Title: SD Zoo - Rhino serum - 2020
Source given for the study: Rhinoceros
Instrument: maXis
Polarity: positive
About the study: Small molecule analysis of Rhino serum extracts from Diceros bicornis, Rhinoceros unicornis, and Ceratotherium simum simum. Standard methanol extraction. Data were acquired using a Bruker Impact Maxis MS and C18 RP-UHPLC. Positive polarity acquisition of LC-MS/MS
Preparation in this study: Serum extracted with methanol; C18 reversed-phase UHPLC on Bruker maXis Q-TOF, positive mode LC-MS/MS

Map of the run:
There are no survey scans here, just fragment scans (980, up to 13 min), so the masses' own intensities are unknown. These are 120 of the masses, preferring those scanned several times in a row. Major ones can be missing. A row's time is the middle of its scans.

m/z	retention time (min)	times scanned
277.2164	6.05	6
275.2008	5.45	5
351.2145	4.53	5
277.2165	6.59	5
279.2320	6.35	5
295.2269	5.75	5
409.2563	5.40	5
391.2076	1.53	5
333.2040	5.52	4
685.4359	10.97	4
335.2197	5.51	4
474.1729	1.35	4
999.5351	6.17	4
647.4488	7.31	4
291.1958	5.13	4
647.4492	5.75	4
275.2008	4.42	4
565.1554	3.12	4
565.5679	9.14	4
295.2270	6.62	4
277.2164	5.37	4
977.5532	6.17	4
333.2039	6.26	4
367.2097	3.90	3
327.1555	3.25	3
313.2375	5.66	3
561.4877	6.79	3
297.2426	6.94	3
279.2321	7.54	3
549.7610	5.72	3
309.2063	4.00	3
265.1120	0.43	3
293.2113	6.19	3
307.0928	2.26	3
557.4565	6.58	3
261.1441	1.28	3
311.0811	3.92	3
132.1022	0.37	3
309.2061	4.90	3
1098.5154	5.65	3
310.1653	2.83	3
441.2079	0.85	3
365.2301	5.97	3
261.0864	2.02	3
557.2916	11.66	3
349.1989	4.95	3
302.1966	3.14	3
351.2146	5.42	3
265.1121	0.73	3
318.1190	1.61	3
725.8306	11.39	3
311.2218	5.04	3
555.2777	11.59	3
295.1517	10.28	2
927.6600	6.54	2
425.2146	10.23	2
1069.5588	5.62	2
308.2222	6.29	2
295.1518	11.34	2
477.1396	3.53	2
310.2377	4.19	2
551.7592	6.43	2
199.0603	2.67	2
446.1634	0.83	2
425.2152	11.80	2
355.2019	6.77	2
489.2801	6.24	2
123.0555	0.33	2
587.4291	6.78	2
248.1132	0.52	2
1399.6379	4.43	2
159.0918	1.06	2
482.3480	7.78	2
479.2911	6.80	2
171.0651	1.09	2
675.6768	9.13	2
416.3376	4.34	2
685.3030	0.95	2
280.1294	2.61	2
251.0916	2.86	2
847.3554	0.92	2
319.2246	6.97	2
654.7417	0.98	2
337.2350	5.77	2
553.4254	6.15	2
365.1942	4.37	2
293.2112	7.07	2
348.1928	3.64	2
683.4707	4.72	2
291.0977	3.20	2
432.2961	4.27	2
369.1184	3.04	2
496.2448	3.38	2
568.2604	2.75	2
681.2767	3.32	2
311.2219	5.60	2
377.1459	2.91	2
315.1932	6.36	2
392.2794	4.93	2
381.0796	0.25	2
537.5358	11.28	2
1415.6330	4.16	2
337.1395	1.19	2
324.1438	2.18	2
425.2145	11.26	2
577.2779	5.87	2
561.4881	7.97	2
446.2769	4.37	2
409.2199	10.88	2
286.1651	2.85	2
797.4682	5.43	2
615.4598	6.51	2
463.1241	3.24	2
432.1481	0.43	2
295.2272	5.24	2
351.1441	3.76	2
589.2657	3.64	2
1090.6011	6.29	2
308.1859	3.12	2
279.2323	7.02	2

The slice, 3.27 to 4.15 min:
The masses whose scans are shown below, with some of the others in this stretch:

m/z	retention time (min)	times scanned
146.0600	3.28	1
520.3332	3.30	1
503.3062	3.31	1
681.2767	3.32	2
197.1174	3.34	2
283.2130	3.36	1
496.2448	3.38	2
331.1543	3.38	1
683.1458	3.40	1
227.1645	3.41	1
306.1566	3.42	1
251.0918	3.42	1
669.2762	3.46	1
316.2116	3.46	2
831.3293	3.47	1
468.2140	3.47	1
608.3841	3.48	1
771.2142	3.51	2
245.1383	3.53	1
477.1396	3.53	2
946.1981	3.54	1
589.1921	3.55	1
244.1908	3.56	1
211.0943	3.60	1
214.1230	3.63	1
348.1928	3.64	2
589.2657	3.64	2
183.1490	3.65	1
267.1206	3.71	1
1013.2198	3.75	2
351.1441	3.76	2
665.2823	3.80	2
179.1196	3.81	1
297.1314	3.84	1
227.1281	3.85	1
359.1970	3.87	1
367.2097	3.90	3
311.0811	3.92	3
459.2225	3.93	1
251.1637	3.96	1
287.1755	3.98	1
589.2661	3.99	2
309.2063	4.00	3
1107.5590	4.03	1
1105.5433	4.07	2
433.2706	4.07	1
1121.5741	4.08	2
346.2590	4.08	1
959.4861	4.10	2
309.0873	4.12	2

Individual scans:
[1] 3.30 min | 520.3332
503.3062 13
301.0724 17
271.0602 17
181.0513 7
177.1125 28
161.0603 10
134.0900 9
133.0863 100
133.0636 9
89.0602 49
[M+NH4]+ of C22H46O12, probably undecaethylene glycol, OCCOCCOCCOCCOCCOCCOCCOCCOCCOCCOCCO. Likely class: Organooxygen compounds.
Fragment ions: 89.0602 = C4H9O2+; 133.0863 = C6H13O3+; 161.0603 = C10H9O2+; 177.1125 = C8H17O4+; 503.3062 = C22H47O12+ (NH3 lost)
Structure candidates for C22H46O12 [M+NH4]+, most likely first: undecaethylene glycol, OCCOCCOCCOCCOCCOCCOCCOCCOCCOCCOCCO (0.81); CCOC(O)COCCOCCOCCOCCOCCOCCOCCOCCOCCO (0.09); other (0.10)

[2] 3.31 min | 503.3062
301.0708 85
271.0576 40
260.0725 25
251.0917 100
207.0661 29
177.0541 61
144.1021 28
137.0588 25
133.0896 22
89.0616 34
Elutes with scan 1, and the two masses fit one molecule, C22H46O12, as [M+NH4]+ there and [M+H]+ here. So this ion is probably C22H47O12+.

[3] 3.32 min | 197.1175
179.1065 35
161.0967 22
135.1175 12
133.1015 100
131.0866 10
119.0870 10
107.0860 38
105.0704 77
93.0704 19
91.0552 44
[M+H]+, C11H16O3, CC1(C)CC(O)CC2(C)OC(=O)C=C12, Loliolide [level 2].
Fragment ions: 91.0552 = C7H7+ (C4H10O3 lost); 93.0704 = C7H9+ (C4H8O3 lost); 105.0704 = C8H9+ (C3H8O3 lost); 107.0860 = C8H11+ (C3H6O3 lost); 131.0866 = C10H11+; 133.1015 = C10H13+ (CH2O2 + H2O lost); 135.1175 = C10H15+ (CH2O3 lost); 161.0967 = C11H13O+ (2 H2O lost); 179.1065 = C11H15O2+ (H2O lost)

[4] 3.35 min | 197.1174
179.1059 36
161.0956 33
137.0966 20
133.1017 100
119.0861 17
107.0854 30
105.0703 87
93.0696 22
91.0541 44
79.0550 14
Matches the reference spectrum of Loliolide. Formula C11H16O3, ion [M+H]+, structure CC1(C)CC(O)CC2(C)OC(=O)C=C12.
Fragment ions: 79.0550 = C6H7+ (C5H10O3 lost); 91.0541 = C7H7+ (C4H10O3 lost); 93.0696 = C7H9+ (C4H8O3 lost); 105.0703 = C8H9+ (C3H8O3 lost); 107.0854 = C8H11+ (C3H6O3 lost); 119.0861 = C9H11+ (C2H6O3 lost); 133.1017 = C10H13+ (CH2O2 + H2O lost); 137.0966 = C9H13O+ (C2H4O2 lost)

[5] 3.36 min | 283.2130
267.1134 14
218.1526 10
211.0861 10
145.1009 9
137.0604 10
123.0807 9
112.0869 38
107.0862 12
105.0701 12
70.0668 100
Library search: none. Formula: undetermined. Low-mass fragments fit 112.0869 C5H10N3+, 105.0701 C8H9+.

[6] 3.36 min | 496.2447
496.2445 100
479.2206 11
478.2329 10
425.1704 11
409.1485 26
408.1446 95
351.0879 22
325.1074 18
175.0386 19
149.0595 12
C27H34N3O6+; most likely C27H33N3O6 as [M+H]+. No structure assigned.
Fragment ions: 149.0595 = C9H9O2+; 325.1074 = C19H17O5+ (C8H17N3O lost); 351.0879 = C20H15O6+ (C7H19N3 lost); 408.1446 = C23H22NO6+ (C4H12N2 lost); 479.2206 = C27H31N2O6+ (NH3 lost); 496.2445 = precursor
Structure candidates for C27H33N3O6 [M+H]+, most likely first: COc1ccc2cc1Oc1cc(cc(OC)c1O)C=CC(=O)NCCCCNCCCNC(=O)C=C2 (0.07); COc1cc2ccc1Oc1cc(cc(OC)c1O)C=CC(=O)NCCCCNCCCNC(=O)C=C2 (in silico) (0.05); COc1c2ccc(c1OC)Oc1cc(ccc1O)C=CC(=O)NCCCNCCCCNC(=O)C=C2 (0.04); other (0.84)

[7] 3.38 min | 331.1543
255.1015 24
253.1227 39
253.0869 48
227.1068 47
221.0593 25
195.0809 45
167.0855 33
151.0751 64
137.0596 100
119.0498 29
C19H23O5+; most likely C19H22O5 as [M+H]+. No structure assigned.
Fragment ions: 119.0498 = C8H7O+; 137.0596 = C8H9O2+ (C11H14O3 lost); 151.0751 = C9H11O2+ (C10H12O3 lost); 167.0855 = C13H11+ (C6H12O5 lost); 195.0809 = C14H11O+ (C5H12O4 lost); 227.1068 = C15H15O2+ (C4H8O3 lost); 253.0869 = C16H13O3+; 253.1227 = C17H17O2+ (C2H6O3 lost); 255.1015 = C16H15O3+ (C3H8O2 lost)

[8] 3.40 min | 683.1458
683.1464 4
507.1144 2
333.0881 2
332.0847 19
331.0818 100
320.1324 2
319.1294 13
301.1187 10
The ion is C29H31O19+.
Fragment ions: 331.0818 = C17H15O7+; 683.1464 = precursor

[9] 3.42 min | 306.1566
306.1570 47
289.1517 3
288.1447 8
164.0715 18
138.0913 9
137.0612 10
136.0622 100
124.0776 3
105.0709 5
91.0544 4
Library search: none. Candidate ion formulas, none certain: C14H20N5O3+ 0.19. Low-mass fragments fit 138.0913 C8H12NO+, 136.0622 C5H6N5+.

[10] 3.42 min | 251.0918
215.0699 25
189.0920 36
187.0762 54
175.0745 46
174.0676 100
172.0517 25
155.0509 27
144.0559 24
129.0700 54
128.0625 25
C13H15O5+; most likely C13H14O5 as [M+H]+. No structure assigned.
Fragment ions: 128.0625 = C10H8+•; 129.0700 = C10H9+ (C3H6O5 lost); 172.0517 = C11H8O2+•; 174.0676 = C11H10O2+•; 187.0762 = C12H11O2+ (CH2O2 + H2O lost); 189.0920 = C12H13O2+ (CH2O3 lost); 215.0699 = C13H11O3+ (2 H2O lost)

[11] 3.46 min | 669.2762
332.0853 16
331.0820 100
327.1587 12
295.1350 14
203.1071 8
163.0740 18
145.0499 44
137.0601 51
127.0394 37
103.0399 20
Best ion formula, uncertain: C32H45O15+.
Fragment ions: 103.0399 = C4H7O3+; 127.0394 = C6H7O3+; 137.0601 = C8H9O2+; 145.0499 = C6H9O4+; 203.1071 = C13H15O2+; 331.0820 = C17H15O7+

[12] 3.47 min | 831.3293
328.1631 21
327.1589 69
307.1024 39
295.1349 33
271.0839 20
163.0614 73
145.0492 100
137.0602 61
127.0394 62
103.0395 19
C38H55O20+; most likely C38H54O20 as [M+H]+. No structure assigned.
Fragment ions: 103.0395 = C4H7O3+; 127.0394 = C6H7O3+; 137.0602 = C8H9O2+; 145.0492 = C6H9O4+; 163.0614 = C6H11O5+; 307.1024 = C12H19O9+
Structure candidates for C38H54O20 [M+H]+, most likely first: 6'-HMG SDG, COc1cc(CC(COC2OC(CO)C(O)C(O)C2O)C(COC2OC(COC(=O)CC(C)(O)CC(=O)O)C(O)C(O)C2O)Cc2ccc(O)c(OC)c2)ccc1O (0.23); other (0.77)

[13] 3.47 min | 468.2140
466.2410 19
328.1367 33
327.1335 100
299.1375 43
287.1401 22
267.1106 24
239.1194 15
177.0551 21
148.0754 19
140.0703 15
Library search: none. Formula: undetermined.

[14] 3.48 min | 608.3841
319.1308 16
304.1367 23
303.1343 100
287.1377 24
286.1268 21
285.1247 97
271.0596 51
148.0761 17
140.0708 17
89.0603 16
The ion is C26H58NO14+. This scan alone may not settle the call.

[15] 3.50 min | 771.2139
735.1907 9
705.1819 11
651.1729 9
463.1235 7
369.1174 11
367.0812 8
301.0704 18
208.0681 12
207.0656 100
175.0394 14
The ion is C37H39O18+.
Fragment ions: 175.0394 = C10H7O3+; 207.0656 = C11H11O4+; 367.0812 = C20H15O7+; 463.1235 = C22H23O11+; 651.1729 = C33H31O14+ (C4H8O4 lost); 705.1819 = C36H33O15+

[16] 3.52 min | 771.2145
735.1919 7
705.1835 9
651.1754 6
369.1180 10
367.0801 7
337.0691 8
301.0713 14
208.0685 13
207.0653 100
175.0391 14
The ion is C37H39O18+.
Fragment ions: 175.0391 = C10H7O3+; 207.0653 = C11H11O4+; 301.0713 = C16H13O6+; 369.1180 = C17H21O9+; 705.1835 = C36H33O15+; 735.1919 = C37H35O16+ (2 H2O lost)

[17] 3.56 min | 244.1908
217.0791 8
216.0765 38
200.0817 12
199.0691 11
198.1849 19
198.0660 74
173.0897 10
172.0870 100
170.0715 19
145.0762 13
C13H26NO3+; most likely C13H25NO3 as [M+H]+. No structure assigned. Some main peaks are unassigned, so the spectrum may be mixed.

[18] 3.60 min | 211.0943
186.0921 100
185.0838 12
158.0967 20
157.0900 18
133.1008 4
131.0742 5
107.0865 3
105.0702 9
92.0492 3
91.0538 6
Best ion formula, uncertain: C9H16NaO4+. This ion alone may not settle the call. Some main peaks are unassigned, so the spectrum may be mixed.

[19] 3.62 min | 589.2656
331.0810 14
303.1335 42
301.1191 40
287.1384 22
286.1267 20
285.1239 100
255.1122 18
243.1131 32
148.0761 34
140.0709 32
C32H37N4O7+; most likely C32H36N4O7 as [M+H]+. No structure assigned.
Fragment ions: 140.0709 = C7H10NO2+; 148.0761 = C9H10NO+; 243.1131 = C14H15N2O2+; 285.1239 = C16H17N2O3+; 301.1191 = C16H17N2O4+; 331.0810 = C15H13N3O6+•

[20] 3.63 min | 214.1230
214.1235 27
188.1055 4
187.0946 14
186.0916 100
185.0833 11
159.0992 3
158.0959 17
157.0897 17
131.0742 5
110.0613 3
C14H16NO+; most likely C14H15NO as [M+H]+. No structure assigned.
Fragment ions: 157.0897 = C11H11N+•; 185.0833 = C12H11NO+•; 186.0916 = C12H12NO+ (C2H4 lost); 214.1235 = precursor

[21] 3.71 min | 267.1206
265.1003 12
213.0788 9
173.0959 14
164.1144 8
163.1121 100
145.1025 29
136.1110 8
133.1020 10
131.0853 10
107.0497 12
C12H20NaO5+; most likely C12H20O5 as [M+Na]+. No structure assigned. This ion alone may not settle the call.
Fragment ions: 107.0497 = C7H7O+; 131.0853 = C10H11+; 133.1020 = C10H13+; 145.1025 = C11H13+; 163.1121 = C11H15O+; 173.0959 = C12H13O+

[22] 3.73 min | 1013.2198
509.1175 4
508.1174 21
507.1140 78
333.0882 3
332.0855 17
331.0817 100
The ion is C46H45O26+.
Fragment ions: 331.0817 = C17H15O7+; 507.1140 = C23H23O13+

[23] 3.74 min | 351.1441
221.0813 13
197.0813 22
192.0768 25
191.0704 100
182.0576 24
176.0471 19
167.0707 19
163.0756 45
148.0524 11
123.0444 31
C18H23O7+; most likely C18H22O7 as [M+H]+. No structure assigned.
Fragment ions: 123.0444 = C7H7O2+; 148.0524 = C9H8O2+•; 163.0756 = C10H11O2+ (C8H12O5 lost); 167.0707 = C9H11O3+ (C9H12O4 lost); 176.0471 = C10H8O3+•; 182.0576 = C9H10O4+•; 191.0704 = C11H11O3+ (C7H12O4 lost); 197.0813 = C10H13O4+ (C8H10O3 lost); 221.0813 = C12H13O4+ (C6H10O3 lost)

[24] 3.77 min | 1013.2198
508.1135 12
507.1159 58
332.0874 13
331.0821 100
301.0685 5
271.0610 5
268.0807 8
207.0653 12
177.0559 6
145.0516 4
The ion is C46H45O26+.
Fragment ions: 177.0559 = C10H9O3+; 207.0653 = C11H11O4+; 271.0610 = C15H11O5+; 331.0821 = C17H15O7+; 507.1159 = C23H23O13+

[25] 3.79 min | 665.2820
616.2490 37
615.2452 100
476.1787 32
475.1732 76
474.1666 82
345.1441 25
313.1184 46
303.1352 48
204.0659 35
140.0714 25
C34H41N4O10+; most likely C34H40N4O10 as [M+H]+. No structure assigned.
Fragment ions: 140.0714 = C7H10NO2+; 204.0659 = C11H10NO3+; 303.1352 = C16H19N2O4+; 313.1184 = C17H17N2O4+; 474.1666 = C26H24N3O6+ (C8H17NO4 lost); 475.1732 = C23H27N2O9+ (C11H14N2O lost); 615.2452 = C33H35N4O8+

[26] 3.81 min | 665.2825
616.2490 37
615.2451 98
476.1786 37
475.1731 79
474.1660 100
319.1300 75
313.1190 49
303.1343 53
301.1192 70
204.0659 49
C34H41N4O10+; most likely C34H40N4O10 as [M+H]+. No structure assigned. Likely class: Tetrapyrroles and derivatives.
Fragment ions: 204.0659 = C11H10NO3+; 301.1192 = C16H17N2O4+; 303.1343 = C16H19N2O4+; 313.1190 = C17H17N2O4+; 319.1300 = C16H19N2O5+; 474.1660 = C26H24N3O6+ (C8H17NO4 lost); 475.1731 = C23H27N2O9+ (C11H14N2O lost); 615.2451 = C33H35N4O8+

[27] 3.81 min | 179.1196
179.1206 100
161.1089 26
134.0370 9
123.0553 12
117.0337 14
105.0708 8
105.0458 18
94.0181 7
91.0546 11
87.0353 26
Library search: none. Formula: undetermined. Precursor loses H2O to 161.1089. Low-mass fragments fit 123.0553 C6H7N2O+, 91.0546 C7H7+.

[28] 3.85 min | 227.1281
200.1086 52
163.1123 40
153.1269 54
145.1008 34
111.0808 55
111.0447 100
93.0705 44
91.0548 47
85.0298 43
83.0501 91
C12H19O4+; most likely C12H18O4 as [M+H]+. No structure assigned.
Fragment ions: 83.0501 = C5H7O+ (C7H12O3 lost); 91.0548 = C7H7+ (C5H12O4 lost); 93.0705 = C7H9+ (C5H10O4 lost); 111.0447 = C6H7O2+ (C6H12O2 lost); 111.0808 = C7H11O+ (C5H8O3 lost); 145.1008 = C11H13+; 153.1269 = C10H17O+ (C2H2O3 lost); 163.1123 = C11H15O+ (CH2O2 + H2O lost)

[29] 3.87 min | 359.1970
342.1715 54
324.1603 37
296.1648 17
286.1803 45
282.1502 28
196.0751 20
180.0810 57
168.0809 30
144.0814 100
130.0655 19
C20H27N2O4+; most likely C20H26N2O4 as [M+H]+. No structure assigned.
Fragment ions: 130.0655 = C9H8N+; 144.0814 = C10H10N+; 168.0809 = C12H10N+ (C8H17NO4 lost); 180.0810 = C13H10N+ (C7H17NO4 lost); 282.1502 = C18H20NO2+ (C2H7NO2 lost); 286.1803 = C18H24NO2+ (C2H3NO2 lost); 296.1648 = C19H22NO2+ (CH5NO2 lost); 324.1603 = C20H22NO3+ (H2O + NH3 lost); 342.1715 = C20H24NO4+ (NH3 lost)
Structure candidates for C20H26N2O4 [M+H]+, most likely first: O=C(O)CCCCCCCC1NC(C(=O)O)Cc2c1[nH]c1ccccc21 (in silico) (0.15); other (0.85)

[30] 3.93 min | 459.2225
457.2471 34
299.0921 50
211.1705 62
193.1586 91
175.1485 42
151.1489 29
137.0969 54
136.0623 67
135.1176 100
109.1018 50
The ion is C22H35O10+.
Fragment ions: 109.1018 = C8H13+; 135.1176 = C10H15+; 137.0969 = C9H13O+; 151.1489 = C11H19+; 175.1485 = C13H19+; 193.1586 = C13H21O+; 211.1705 = C13H23O2+

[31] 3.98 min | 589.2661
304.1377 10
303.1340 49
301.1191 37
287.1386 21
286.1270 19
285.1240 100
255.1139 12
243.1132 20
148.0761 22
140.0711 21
The ion is C32H37N4O7+. Likely class: Tetrapyrroles and derivatives.
Fragment ions: 140.0711 = C7H10NO2+; 148.0761 = C9H10NO+; 243.1132 = C14H15N2O2+; 255.1139 = C15H15N2O2+; 285.1240 = C16H17N2O3+; 301.1191 = C16H17N2O4+; 303.1340 = C16H19N2O4+

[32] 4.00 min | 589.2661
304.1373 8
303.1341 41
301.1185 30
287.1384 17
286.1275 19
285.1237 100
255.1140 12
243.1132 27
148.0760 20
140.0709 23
The ion is C32H37N4O7+. Likely class: Tetrapyrroles and derivatives.
Fragment ions: 140.0709 = C7H10NO2+; 148.0760 = C9H10NO+; 243.1132 = C14H15N2O2+; 255.1140 = C15H15N2O2+; 285.1237 = C16H17N2O3+; 301.1185 = C16H17N2O4+; 303.1341 = C16H19N2O4+

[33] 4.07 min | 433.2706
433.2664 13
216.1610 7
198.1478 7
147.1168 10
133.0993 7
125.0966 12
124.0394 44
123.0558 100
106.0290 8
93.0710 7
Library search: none. Formula: undetermined. Low-mass fragments fit 147.1168 C11H15+, 125.0966 C8H13O+, 124.0394 C6H6NO2+, 123.0558 C6H7N2O+.

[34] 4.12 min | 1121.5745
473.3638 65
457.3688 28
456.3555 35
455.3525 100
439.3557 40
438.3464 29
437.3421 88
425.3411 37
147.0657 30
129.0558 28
C54H89O24+; most likely C54H88O24 as [M+H]+. No structure assigned. Likely class: Prenol lipids.
Fragment ions: 129.0558 = C6H9O3+; 147.0657 = C6H11O4+; 437.3421 = C30H45O2+; 455.3525 = C30H47O3+; 457.3688 = C30H49O3+; 473.3638 = C30H49O4+

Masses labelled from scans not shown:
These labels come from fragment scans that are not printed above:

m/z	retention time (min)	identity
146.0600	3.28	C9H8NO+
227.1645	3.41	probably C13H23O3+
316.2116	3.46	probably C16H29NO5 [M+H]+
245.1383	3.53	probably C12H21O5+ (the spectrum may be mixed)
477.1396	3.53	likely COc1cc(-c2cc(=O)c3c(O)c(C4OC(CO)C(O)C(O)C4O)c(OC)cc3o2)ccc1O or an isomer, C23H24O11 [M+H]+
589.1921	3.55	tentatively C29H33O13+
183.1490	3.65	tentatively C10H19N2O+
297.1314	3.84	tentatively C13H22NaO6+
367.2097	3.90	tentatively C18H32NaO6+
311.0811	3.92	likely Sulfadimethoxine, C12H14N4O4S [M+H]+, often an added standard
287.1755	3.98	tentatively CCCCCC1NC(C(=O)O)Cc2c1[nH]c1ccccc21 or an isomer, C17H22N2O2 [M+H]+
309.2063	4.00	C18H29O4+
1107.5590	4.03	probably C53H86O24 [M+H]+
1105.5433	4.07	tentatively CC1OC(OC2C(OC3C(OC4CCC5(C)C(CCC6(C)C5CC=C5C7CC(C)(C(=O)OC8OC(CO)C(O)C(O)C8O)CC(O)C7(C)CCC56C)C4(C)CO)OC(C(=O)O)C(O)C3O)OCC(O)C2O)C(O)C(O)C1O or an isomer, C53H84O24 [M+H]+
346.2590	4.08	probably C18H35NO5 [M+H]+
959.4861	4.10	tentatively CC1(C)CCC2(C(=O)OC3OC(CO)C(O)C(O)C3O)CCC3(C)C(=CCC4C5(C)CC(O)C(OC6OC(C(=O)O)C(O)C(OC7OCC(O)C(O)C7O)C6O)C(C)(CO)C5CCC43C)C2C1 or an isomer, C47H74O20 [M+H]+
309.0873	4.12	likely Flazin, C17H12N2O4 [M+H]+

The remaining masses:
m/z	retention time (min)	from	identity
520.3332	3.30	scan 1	likely undecaethylene glycol, C22H46O12 [M+NH4]+, usually a lab contaminant
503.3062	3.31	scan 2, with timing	probably [M+H]+ of the molecule that gives 520.3332 (likely undecaethylene glycol), usually a lab contaminant
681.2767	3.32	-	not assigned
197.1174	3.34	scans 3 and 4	putatively Loliolide, C11H16O3 [M+H]+
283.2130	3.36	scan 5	not assigned
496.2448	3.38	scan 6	probably C27H33N3O6 [M+H]+
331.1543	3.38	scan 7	probably C19H22O5 [M+H]+
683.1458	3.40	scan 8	C29H31O19+
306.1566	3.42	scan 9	not assigned
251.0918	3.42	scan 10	probably C13H14O5 [M+H]+
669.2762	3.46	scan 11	tentatively C32H45O15+
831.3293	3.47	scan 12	probably C38H54O20 [M+H]+
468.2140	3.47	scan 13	not assigned
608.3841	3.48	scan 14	probably C26H58NO14+
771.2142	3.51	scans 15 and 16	C37H39O18+
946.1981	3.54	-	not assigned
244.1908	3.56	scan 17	probably C13H25NO3 [M+H]+ (the spectrum may be mixed)
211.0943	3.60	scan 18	tentatively C9H16NaO4+ (the spectrum may be mixed)
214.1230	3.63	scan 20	probably C14H15NO [M+H]+
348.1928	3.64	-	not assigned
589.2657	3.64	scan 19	probably C32H36N4O7 [M+H]+
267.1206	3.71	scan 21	probably C12H20O5 [M+Na]+
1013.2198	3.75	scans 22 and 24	C46H45O26+
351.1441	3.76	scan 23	probably C18H22O7 [M+H]+
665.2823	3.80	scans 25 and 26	probably C34H40N4O10 [M+H]+
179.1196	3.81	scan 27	not assigned
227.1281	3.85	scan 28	probably C12H18O4 [M+H]+
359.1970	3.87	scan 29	probably C20H26N2O4 [M+H]+
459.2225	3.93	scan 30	C22H35O10+
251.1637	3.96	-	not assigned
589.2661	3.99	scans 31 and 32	C32H37N4O7+
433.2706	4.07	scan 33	not assigned
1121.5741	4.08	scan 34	probably C54H88O24 [M+H]+

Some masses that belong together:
- At 3.30 min, 2 masses probably come from one molecule, likely undecaethylene glycol (C22H46O12), usually a lab contaminant: 520.3332 [M+NH4]+ and 503.3062 [M+H]+.